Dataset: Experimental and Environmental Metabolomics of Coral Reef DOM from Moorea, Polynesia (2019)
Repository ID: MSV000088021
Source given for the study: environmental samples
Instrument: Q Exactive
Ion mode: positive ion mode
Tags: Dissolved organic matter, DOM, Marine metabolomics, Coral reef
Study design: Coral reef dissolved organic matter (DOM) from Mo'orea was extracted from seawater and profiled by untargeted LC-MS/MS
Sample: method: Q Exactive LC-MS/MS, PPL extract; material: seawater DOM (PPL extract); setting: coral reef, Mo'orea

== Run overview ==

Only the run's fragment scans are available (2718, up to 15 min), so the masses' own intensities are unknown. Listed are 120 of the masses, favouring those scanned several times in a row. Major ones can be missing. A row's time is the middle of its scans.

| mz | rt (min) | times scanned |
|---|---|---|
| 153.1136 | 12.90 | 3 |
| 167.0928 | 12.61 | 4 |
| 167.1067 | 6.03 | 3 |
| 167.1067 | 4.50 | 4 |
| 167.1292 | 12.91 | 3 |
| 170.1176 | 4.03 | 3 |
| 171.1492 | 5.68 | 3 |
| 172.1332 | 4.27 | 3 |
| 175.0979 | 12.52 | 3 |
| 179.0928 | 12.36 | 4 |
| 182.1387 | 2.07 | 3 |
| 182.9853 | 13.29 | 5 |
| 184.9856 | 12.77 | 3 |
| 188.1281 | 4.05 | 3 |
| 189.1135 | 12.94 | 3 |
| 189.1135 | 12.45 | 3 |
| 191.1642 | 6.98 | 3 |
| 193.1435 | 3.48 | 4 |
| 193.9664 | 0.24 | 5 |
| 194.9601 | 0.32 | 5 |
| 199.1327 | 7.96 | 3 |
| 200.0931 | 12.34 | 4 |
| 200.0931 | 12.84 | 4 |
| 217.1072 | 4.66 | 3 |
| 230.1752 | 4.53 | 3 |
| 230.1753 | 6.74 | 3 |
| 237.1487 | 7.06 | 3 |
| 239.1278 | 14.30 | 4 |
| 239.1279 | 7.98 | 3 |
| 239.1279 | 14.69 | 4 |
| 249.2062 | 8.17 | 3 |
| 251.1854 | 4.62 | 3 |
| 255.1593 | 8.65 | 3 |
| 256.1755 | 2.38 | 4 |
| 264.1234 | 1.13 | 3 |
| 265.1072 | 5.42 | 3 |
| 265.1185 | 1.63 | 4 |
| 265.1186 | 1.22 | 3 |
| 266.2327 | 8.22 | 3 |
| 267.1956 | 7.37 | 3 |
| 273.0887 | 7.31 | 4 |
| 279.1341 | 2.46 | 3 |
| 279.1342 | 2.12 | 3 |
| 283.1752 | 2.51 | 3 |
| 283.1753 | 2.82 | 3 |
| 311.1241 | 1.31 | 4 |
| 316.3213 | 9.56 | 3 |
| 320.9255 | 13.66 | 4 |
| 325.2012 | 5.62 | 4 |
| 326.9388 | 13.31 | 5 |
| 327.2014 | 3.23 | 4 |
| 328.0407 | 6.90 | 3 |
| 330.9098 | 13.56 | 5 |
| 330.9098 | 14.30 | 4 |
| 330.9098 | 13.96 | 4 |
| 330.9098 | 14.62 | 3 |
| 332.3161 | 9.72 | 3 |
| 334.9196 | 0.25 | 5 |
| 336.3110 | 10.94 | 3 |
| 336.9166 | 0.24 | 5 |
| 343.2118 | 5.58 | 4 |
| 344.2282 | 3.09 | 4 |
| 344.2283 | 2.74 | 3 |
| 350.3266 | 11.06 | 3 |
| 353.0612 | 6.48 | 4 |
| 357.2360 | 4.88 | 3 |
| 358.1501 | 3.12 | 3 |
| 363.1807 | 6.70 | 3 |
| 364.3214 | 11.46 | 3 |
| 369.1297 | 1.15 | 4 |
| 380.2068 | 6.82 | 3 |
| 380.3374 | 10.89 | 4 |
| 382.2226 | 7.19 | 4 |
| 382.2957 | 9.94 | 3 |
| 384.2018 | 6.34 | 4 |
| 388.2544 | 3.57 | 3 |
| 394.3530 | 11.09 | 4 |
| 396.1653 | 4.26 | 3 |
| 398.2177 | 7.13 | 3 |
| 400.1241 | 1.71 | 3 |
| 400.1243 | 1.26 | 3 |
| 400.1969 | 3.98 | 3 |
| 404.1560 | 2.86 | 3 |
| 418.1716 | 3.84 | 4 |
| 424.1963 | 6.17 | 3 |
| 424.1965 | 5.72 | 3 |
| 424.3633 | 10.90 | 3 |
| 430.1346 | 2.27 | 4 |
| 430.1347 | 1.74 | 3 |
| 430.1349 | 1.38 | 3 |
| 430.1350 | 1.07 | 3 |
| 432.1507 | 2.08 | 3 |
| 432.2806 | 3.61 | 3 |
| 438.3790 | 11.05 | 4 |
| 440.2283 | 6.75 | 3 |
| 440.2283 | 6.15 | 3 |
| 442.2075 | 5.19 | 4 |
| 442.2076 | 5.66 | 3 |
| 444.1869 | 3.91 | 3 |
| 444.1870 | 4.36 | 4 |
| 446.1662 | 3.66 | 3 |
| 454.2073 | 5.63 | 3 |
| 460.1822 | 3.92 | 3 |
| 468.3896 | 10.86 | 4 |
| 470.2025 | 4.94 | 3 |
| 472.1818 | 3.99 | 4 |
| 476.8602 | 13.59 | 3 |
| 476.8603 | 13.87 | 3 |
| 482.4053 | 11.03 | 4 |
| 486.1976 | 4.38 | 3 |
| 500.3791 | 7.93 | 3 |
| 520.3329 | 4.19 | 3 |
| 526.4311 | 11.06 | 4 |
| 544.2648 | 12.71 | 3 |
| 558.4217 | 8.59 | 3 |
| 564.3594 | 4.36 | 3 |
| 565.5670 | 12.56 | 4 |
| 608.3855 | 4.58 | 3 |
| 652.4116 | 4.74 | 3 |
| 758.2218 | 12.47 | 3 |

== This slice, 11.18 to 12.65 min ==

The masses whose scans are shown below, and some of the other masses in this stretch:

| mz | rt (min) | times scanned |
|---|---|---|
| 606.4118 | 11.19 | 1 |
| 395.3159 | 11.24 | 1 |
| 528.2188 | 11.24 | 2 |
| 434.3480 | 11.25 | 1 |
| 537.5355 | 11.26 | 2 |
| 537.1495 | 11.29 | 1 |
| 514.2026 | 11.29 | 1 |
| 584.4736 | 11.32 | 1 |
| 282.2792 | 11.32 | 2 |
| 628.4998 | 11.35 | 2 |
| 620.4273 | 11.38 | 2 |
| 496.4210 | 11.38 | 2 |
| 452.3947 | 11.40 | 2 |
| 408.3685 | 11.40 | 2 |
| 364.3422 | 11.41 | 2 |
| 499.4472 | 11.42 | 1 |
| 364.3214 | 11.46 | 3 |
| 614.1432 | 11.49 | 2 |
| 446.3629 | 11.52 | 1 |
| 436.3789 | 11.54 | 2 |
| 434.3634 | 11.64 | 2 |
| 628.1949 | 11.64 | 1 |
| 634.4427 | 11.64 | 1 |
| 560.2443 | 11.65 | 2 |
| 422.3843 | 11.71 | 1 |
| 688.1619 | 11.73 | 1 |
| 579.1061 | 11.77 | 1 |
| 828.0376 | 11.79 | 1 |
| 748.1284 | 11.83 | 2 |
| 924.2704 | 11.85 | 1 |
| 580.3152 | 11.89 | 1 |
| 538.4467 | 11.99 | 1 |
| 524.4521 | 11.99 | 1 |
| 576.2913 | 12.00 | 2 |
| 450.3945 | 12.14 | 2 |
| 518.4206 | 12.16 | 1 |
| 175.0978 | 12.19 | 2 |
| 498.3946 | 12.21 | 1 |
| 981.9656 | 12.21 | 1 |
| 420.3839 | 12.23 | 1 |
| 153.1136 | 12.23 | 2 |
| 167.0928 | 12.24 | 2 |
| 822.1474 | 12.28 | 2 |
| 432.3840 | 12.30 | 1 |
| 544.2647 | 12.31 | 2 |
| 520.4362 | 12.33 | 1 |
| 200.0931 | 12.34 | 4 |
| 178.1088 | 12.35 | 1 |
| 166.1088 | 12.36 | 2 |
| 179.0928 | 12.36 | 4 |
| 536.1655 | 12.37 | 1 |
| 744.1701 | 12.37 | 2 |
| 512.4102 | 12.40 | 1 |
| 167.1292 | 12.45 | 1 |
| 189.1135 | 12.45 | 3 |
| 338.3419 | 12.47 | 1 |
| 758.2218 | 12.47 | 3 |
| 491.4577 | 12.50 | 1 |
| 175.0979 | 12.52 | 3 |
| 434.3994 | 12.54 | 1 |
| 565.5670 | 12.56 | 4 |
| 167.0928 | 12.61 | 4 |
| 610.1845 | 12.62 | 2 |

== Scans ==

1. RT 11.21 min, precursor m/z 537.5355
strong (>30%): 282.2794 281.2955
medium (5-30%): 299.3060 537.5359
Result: [M+H]+ of C34H68N2O2; probably N-[2-(hexadecanoylamino)ethyl]hexadecanamide, CCCCCCCCCCCCCCCC(=O)NCCNC(=O)CCCCCCCCCCCCCCC or a near isomer. Class: Fatty Acyls.
Fragment ions: m/z 281.2955 C18H37N2+; m/z 282.2794 C18H36NO+; m/z 299.3060 C18H39N2O+; m/z 537.5359 precursor

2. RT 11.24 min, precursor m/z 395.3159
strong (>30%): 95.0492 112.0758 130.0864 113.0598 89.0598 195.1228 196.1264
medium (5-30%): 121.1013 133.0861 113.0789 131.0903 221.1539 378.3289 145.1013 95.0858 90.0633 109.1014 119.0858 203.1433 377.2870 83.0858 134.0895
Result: Ion C24H43O4+, likely [M+H]+ of C24H42O4; structure open. This scan alone may not settle the call.
Fragment ions: m/z 83.0858 C6H11+; m/z 95.0492 C6H7O+; m/z 95.0858 C7H11+; m/z 109.1014 C8H13+; m/z 113.0598 C6H9O2+; m/z 119.0858 C9H11+; m/z 121.1013 C9H13+; m/z 145.1013 C11H13+; m/z 203.1433 C14H19O+; m/z 221.1539 C14H21O2+

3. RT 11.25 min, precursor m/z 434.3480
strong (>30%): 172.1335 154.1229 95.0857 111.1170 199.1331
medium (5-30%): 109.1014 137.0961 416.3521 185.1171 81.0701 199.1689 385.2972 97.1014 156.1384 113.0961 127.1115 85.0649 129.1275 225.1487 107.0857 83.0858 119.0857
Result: Ion formula probably C23H48NO6+. This ion alone may not settle the call.
Fragment ions: m/z 81.0701 C6H9+; m/z 83.0858 C6H11+; m/z 85.0649 C5H9O+; m/z 95.0857 C7H11+; m/z 97.1014 C7H13+; m/z 107.0857 C8H11+; m/z 109.1014 C8H13+; m/z 111.1170 C8H15+; m/z 113.0961 C7H13O+; m/z 119.0857 C9H11+; m/z 127.1115 C8H15O+; m/z 129.1275 C8H17O+; m/z 137.0961 C9H13O+; m/z 154.1229 C9H16NO+; m/z 156.1384 C9H18NO+; m/z 172.1335 C9H18NO2+; m/z 185.1171 C10H17O3+; m/z 199.1331 C11H19O3+; m/z 199.1689 C12H23O2+; m/z 225.1487 C13H21O3+

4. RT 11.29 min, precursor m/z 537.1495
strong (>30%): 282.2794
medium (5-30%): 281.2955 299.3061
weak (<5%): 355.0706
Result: Likely siloxane background ion. This scan alone may not settle the call.

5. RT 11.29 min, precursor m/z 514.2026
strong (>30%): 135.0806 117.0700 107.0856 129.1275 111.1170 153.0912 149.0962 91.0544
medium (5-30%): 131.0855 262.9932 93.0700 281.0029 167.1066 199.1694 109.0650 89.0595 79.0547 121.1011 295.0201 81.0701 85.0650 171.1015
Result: By mass alone: 171.1015 C9H15O3+, 153.0912 C9H13O2+, 149.0962 C10H13O+, 135.0806 C9H11O+, 131.0855 C10H11+, 129.1275 C8H17O+, 121.1011 C9H13+, 117.0700 C9H9+, 111.1170 C8H15+, 109.0650 C7H9O+, 107.0856 C8H11+, 93.0700 C7H9+, 91.0544 C7H7+, 89.0595 C4H9O2+, 85.0650 C5H9O+, 81.0701 C6H9+, 79.0547 C6H7+. Possible markers: 91.0544 (benzyl or tropylium).

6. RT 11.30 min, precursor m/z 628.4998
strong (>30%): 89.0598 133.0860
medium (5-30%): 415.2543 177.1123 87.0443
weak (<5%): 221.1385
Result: [M+NH4]+ of C32H66O10; a weak lead is CCCCCCCCCCCCCCOCCOCCOCCOCCOCCOCCOCCOCCOCCO or something close to it. Class: Organooxygen compounds.
Fragment ions: m/z 87.0443 C4H7O2+; m/z 89.0598 C4H9O2+; m/z 133.0860 C6H13O3+; m/z 177.1123 C8H17O4+; m/z 221.1385 C10H21O5+; m/z 415.2543 C18H39O10+

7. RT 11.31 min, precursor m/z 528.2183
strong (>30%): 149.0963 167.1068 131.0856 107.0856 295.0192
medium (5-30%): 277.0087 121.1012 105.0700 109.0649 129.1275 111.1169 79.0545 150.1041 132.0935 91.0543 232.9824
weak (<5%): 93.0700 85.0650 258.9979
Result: Formula candidates: C25H39NO7PS+ 0.12. By mass alone: 167.1068 C10H15O2+, 149.0963 C10H13O+, 131.0856 C10H11+, 129.1275 C8H17O+, 121.1012 C9H13+, 111.1169 C8H15+, 109.0649 C7H9O+, 107.0856 C8H11+, 105.0700 C8H9+, 91.0543 C7H7+, 79.0545 C6H7+.

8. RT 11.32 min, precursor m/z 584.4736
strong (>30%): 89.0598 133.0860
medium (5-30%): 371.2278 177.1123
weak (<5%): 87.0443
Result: [M+NH4]+ of C30H62O9; a weak lead is CCCCCCCCCCCCCCOCCOCCOCCOCCOCCOCCOCCOCCO or something close to it. Class: Organooxygen compounds.
Fragment ions: m/z 87.0443 C4H7O2+; m/z 89.0598 C4H9O2+; m/z 133.0860 C6H13O3+; m/z 177.1123 C8H17O4+; m/z 371.2278 C16H35O9+

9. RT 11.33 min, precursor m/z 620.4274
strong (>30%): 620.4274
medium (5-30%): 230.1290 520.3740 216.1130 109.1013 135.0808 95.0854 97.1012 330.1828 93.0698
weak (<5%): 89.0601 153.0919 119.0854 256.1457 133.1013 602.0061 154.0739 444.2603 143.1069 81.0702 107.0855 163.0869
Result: Ion formula probably C32H60NO10+. What was isolated is the M+2 isotope of that ion.

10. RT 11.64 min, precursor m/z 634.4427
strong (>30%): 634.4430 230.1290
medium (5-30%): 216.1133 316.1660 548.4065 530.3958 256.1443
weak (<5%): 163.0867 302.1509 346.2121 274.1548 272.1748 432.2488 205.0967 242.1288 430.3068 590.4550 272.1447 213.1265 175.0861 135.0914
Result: Formula candidates: C35H60N3O7+ 0.45.

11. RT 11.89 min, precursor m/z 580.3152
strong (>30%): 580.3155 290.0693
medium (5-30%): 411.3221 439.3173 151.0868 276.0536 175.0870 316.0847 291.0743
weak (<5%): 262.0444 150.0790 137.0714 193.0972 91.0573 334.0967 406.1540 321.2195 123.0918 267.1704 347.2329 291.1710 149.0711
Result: By mass alone: 151.0868 C8H11N2O+, 137.0714 C7H9N2O+, 123.0918 C7H11N2+.

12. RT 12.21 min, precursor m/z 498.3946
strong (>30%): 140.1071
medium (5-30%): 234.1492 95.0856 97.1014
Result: The ion is C32H52NO3+.
Fragment ions: m/z 95.0856 C7H11+; m/z 97.1014 C7H13+; m/z 140.1071 C8H14NO+; m/z 234.1492 C14H20NO2+

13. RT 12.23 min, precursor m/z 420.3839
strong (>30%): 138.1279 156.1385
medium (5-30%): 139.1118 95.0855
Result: The ion is C27H50NO2+.
Fragment ions: m/z 95.0855 C7H11+; m/z 138.1279 C9H16N+; m/z 139.1118 C9H15O+; m/z 156.1385 C9H18NO+

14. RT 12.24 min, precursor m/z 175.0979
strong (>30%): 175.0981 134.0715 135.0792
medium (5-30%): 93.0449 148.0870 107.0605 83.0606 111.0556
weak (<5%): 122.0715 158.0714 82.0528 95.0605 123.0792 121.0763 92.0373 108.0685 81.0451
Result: The ion is C9H11N4+.
Fragment ions: m/z 81.0451 C4H5N2+; m/z 83.0606 C4H7N2+; m/z 93.0449 C5H5N2+; m/z 95.0605 C5H7N2+; m/z 107.0605 C6H7N2+; m/z 121.0763 C7H9N2+; m/z 122.0715 C6H8N3+; m/z 134.0715 C7H8N3+; m/z 135.0792 C7H9N3+•; m/z 148.0870 C8H10N3+; m/z 158.0714 C9H8N3+; m/z 175.0981 precursor

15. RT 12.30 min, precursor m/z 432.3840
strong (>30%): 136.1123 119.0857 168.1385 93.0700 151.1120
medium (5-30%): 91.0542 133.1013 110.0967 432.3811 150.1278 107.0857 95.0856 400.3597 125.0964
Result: Ion C28H50NO2+, likely [M+H]+ of C28H49NO2; structure open.
Fragment ions: m/z 91.0542 C7H7+; m/z 93.0700 C7H9+; m/z 95.0856 C7H11+; m/z 107.0857 C8H11+; m/z 110.0967 C7H12N+; m/z 119.0857 C9H11+; m/z 125.0964 C8H13O+; m/z 133.1013 C10H13+; m/z 136.1123 C9H14N+; m/z 150.1278 C10H16N+; m/z 151.1120 C10H15O+; m/z 168.1385 C10H18NO+; m/z 432.3811 precursor

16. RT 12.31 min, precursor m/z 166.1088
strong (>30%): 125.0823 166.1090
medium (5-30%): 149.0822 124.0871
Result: The ion is C7H12N5+.
Fragment ions: m/z 124.0871 C6H10N3+; m/z 125.0823 C5H9N4+; m/z 149.0822 C7H9N4+; m/z 166.1090 precursor

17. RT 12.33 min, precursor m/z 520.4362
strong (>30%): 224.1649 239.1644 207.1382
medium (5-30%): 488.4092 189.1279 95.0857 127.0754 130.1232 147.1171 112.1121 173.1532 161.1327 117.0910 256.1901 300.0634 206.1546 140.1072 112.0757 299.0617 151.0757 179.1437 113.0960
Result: The ion is C32H58NO4+.
Fragment ions: m/z 95.0857 C7H11+; m/z 112.0757 C6H10NO+; m/z 112.1121 C7H14N+; m/z 113.0960 C7H13O+; m/z 117.0910 C6H13O2+; m/z 127.0754 C7H11O2+; m/z 130.1232 C7H16NO+; m/z 140.1072 C8H14NO+; m/z 147.1171 C11H15+; m/z 151.0757 C9H11O2+; m/z 161.1327 C12H17+; m/z 173.1532 C10H21O2+; m/z 179.1437 C12H19O+; m/z 189.1279 C13H17O+; m/z 206.1546 C13H20NO+; m/z 207.1382 C13H19O2+; m/z 224.1649 C13H22NO2+; m/z 239.1644 C14H23O3+; m/z 256.1901 C14H26NO3+; m/z 488.4092 C31H54NO3+

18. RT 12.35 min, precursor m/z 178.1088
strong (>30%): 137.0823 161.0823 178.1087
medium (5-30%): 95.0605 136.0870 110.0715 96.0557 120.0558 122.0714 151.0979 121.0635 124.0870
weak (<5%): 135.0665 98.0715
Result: The ion is C8H12N5+.
Fragment ions: m/z 95.0605 C5H7N2+; m/z 96.0557 C4H6N3+; m/z 98.0715 C4H8N3+; m/z 110.0715 C5H8N3+; m/z 120.0558 C6H6N3+; m/z 122.0714 C6H8N3+; m/z 124.0870 C6H10N3+; m/z 135.0665 C6H7N4+; m/z 136.0870 C7H10N3+; m/z 137.0823 C6H9N4+; m/z 151.0979 C7H11N4+; m/z 161.0823 C8H9N4+; m/z 178.1087 precursor

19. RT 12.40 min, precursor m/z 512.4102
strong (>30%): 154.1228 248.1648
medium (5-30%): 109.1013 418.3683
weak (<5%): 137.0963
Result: The ion is C33H54NO3+.
Fragment ions: m/z 109.1013 C8H13+; m/z 137.0963 C9H13O+; m/z 154.1228 C9H16NO+; m/z 248.1648 C15H22NO2+; m/z 418.3683 C27H48NO2+

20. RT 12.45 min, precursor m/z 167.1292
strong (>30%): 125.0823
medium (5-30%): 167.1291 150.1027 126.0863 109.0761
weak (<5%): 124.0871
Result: Ion C8H15N4+, likely [M+H]+ of C8H14N4; structure open.
Fragment ions: m/z 109.0761 C6H9N2+; m/z 124.0871 C6H10N3+; m/z 125.0823 C5H9N4+; m/z 150.1027 C8H12N3+; m/z 167.1291 precursor

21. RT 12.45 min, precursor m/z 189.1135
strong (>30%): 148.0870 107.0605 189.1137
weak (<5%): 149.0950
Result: The ion is C10H13N4+.
Fragment ions: m/z 107.0605 C6H7N2+; m/z 148.0870 C8H10N3+; m/z 189.1137 precursor

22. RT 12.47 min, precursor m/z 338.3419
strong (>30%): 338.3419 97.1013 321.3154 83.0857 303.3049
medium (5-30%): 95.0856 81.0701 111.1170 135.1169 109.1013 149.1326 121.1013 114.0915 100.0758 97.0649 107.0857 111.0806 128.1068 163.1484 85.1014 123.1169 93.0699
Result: [M+H]+ of FA 22:1 amide, C22H43NO; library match, given at the level the spectrum supports. Double-bond position and branching are not determined. (fatty acid amide).
Fragment ions: m/z 81.0701 C6H9+; m/z 83.0857 C6H11+; m/z 85.1014 C6H13+; m/z 93.0699 C7H9+; m/z 95.0856 C7H11+; m/z 97.0649 C6H9O+; m/z 97.1013 C7H13+; m/z 100.0758 C5H10NO+; m/z 107.0857 C8H11+; m/z 109.1013 C8H13+; m/z 111.0806 C7H11O+; m/z 111.1170 C8H15+; m/z 114.0915 C6H12NO+; m/z 121.1013 C9H13+; m/z 123.1169 C9H15+; m/z 128.1068 C7H14NO+; m/z 135.1169 C10H15+; m/z 149.1326 C11H17+; m/z 163.1484 C12H19+; m/z 303.3049 C22H39+; m/z 321.3154 C22H41O+; m/z 338.3419 precursor

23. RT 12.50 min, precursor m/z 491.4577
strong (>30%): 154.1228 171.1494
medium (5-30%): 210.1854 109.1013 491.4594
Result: The ion is C31H59N2O2+.
Fragment ions: m/z 109.1013 C8H13+; m/z 154.1228 C9H16NO+; m/z 171.1494 C9H19N2O+; m/z 210.1854 C13H24NO+; m/z 491.4594 precursor

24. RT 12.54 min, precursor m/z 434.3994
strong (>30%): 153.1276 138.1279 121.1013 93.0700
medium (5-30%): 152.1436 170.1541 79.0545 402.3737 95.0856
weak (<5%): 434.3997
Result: Ion C28H52NO2+, likely [M+H]+ of C28H51NO2; structure open.
Fragment ions: m/z 79.0545 C6H7+; m/z 93.0700 C7H9+; m/z 95.0856 C7H11+; m/z 121.1013 C9H13+; m/z 138.1279 C9H16N+; m/z 152.1436 C10H18N+; m/z 153.1276 C10H17O+; m/z 170.1541 C10H20NO+; m/z 402.3737 C27H48NO+; m/z 434.3997 precursor

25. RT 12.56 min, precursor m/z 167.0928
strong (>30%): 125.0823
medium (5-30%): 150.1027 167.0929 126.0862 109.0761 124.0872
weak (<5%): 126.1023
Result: Ion C7H11N4O+, likely [M+H]+ of C7H10N4O; structure open. Class: Organonitrogen compounds.
Candidates for C7H10N4O [M+H]+, with the chance of each: CC(=O)Nc1nc(C)nc(C)n1 (in silico): 0.06; CC(=O)Nc1nnc(C)c(C)n1 (in silico): 0.05; N-[6-(methylamino)pyrimidin-4-yl]acetamide, CNc1cc(NC(C)=O)ncn1: 0.04; none of these: 0.85
Fragment ions: m/z 109.0761 C6H9N2+; m/z 124.0872 C6H10N3+; m/z 125.0823 C5H9N4+; m/z 167.0929 precursor

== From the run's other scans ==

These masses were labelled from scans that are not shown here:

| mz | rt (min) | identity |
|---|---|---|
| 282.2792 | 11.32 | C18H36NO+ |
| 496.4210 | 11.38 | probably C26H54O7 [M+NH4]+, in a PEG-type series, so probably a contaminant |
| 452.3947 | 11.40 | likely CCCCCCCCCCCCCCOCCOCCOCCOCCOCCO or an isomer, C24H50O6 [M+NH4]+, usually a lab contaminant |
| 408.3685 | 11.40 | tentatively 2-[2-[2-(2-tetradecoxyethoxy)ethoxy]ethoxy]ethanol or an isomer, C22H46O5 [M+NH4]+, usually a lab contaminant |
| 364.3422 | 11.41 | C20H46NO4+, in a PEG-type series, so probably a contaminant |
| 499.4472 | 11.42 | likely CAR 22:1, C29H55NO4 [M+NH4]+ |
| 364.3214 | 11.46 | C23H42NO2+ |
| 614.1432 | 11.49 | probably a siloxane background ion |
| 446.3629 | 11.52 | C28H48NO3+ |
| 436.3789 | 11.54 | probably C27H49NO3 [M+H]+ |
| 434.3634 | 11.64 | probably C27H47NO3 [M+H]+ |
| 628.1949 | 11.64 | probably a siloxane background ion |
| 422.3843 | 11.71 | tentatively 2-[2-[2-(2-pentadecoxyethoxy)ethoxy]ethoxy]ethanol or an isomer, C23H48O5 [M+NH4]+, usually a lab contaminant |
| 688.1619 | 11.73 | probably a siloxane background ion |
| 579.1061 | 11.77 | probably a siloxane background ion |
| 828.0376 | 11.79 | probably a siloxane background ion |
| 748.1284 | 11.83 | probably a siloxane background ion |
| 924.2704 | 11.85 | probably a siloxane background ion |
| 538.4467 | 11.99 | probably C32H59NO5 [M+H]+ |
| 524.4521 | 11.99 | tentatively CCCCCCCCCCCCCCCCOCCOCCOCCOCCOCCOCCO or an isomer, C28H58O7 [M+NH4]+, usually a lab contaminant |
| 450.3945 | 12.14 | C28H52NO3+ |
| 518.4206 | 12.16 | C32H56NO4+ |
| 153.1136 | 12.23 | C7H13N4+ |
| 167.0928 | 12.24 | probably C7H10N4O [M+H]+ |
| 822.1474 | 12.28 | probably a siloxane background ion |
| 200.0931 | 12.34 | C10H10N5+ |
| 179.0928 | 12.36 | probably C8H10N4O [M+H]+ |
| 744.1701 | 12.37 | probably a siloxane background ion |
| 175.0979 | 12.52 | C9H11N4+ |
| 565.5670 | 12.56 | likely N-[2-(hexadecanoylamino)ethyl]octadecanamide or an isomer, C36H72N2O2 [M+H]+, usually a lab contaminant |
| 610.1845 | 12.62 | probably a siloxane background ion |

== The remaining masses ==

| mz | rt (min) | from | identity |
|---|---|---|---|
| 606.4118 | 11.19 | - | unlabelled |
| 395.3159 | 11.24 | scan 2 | probably C24H42O4 [M+H]+ |
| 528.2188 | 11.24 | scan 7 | unlabelled |
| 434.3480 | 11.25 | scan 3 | tentatively C23H48NO6+ |
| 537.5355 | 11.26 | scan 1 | likely N-[2-(hexadecanoylamino)ethyl]hexadecanamide or an isomer, C34H68N2O2 [M+H]+, usually a lab contaminant |
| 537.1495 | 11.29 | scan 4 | probably a siloxane background ion |
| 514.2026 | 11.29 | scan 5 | unlabelled |
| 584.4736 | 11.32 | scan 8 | tentatively CCCCCCCCCCCCCCOCCOCCOCCOCCOCCOCCOCCOCCO or an isomer, C30H62O9 [M+NH4]+, usually a lab contaminant |
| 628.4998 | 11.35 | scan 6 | tentatively CCCCCCCCCCCCCCOCCOCCOCCOCCOCCOCCOCCOCCOCCO or an isomer, C32H66O10 [M+NH4]+, usually a lab contaminant |
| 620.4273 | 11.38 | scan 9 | perhaps an isotope peak of C32H60NO10+ |
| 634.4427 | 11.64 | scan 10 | unlabelled |
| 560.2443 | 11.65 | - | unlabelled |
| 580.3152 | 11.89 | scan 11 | unlabelled |
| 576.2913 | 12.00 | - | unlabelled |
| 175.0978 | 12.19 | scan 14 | C9H11N4+ |
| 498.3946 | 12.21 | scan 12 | C32H52NO3+ |
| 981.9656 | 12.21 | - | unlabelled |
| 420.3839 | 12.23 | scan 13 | C27H50NO2+ |
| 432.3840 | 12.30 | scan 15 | probably C28H49NO2 [M+H]+ |
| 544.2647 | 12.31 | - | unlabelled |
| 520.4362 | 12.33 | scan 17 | C32H58NO4+ |
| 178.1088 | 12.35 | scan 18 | C8H12N5+ |
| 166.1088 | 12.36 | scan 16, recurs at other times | C7H12N5+ (perhaps background, or a peak's tail) |
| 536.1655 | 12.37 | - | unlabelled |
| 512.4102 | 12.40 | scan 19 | C33H54NO3+ |
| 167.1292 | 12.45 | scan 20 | probably C8H14N4 [M+H]+ |
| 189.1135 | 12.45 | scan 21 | C10H13N4+ |
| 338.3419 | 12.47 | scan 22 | putatively FA 22:1 amide, C22H43NO [M+H]+, usually a lab contaminant |
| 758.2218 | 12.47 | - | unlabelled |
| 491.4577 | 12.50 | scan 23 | C31H59N2O2+ |
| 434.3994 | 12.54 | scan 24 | probably C28H51NO2 [M+H]+ |
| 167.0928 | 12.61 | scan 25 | probably C7H10N4O [M+H]+ |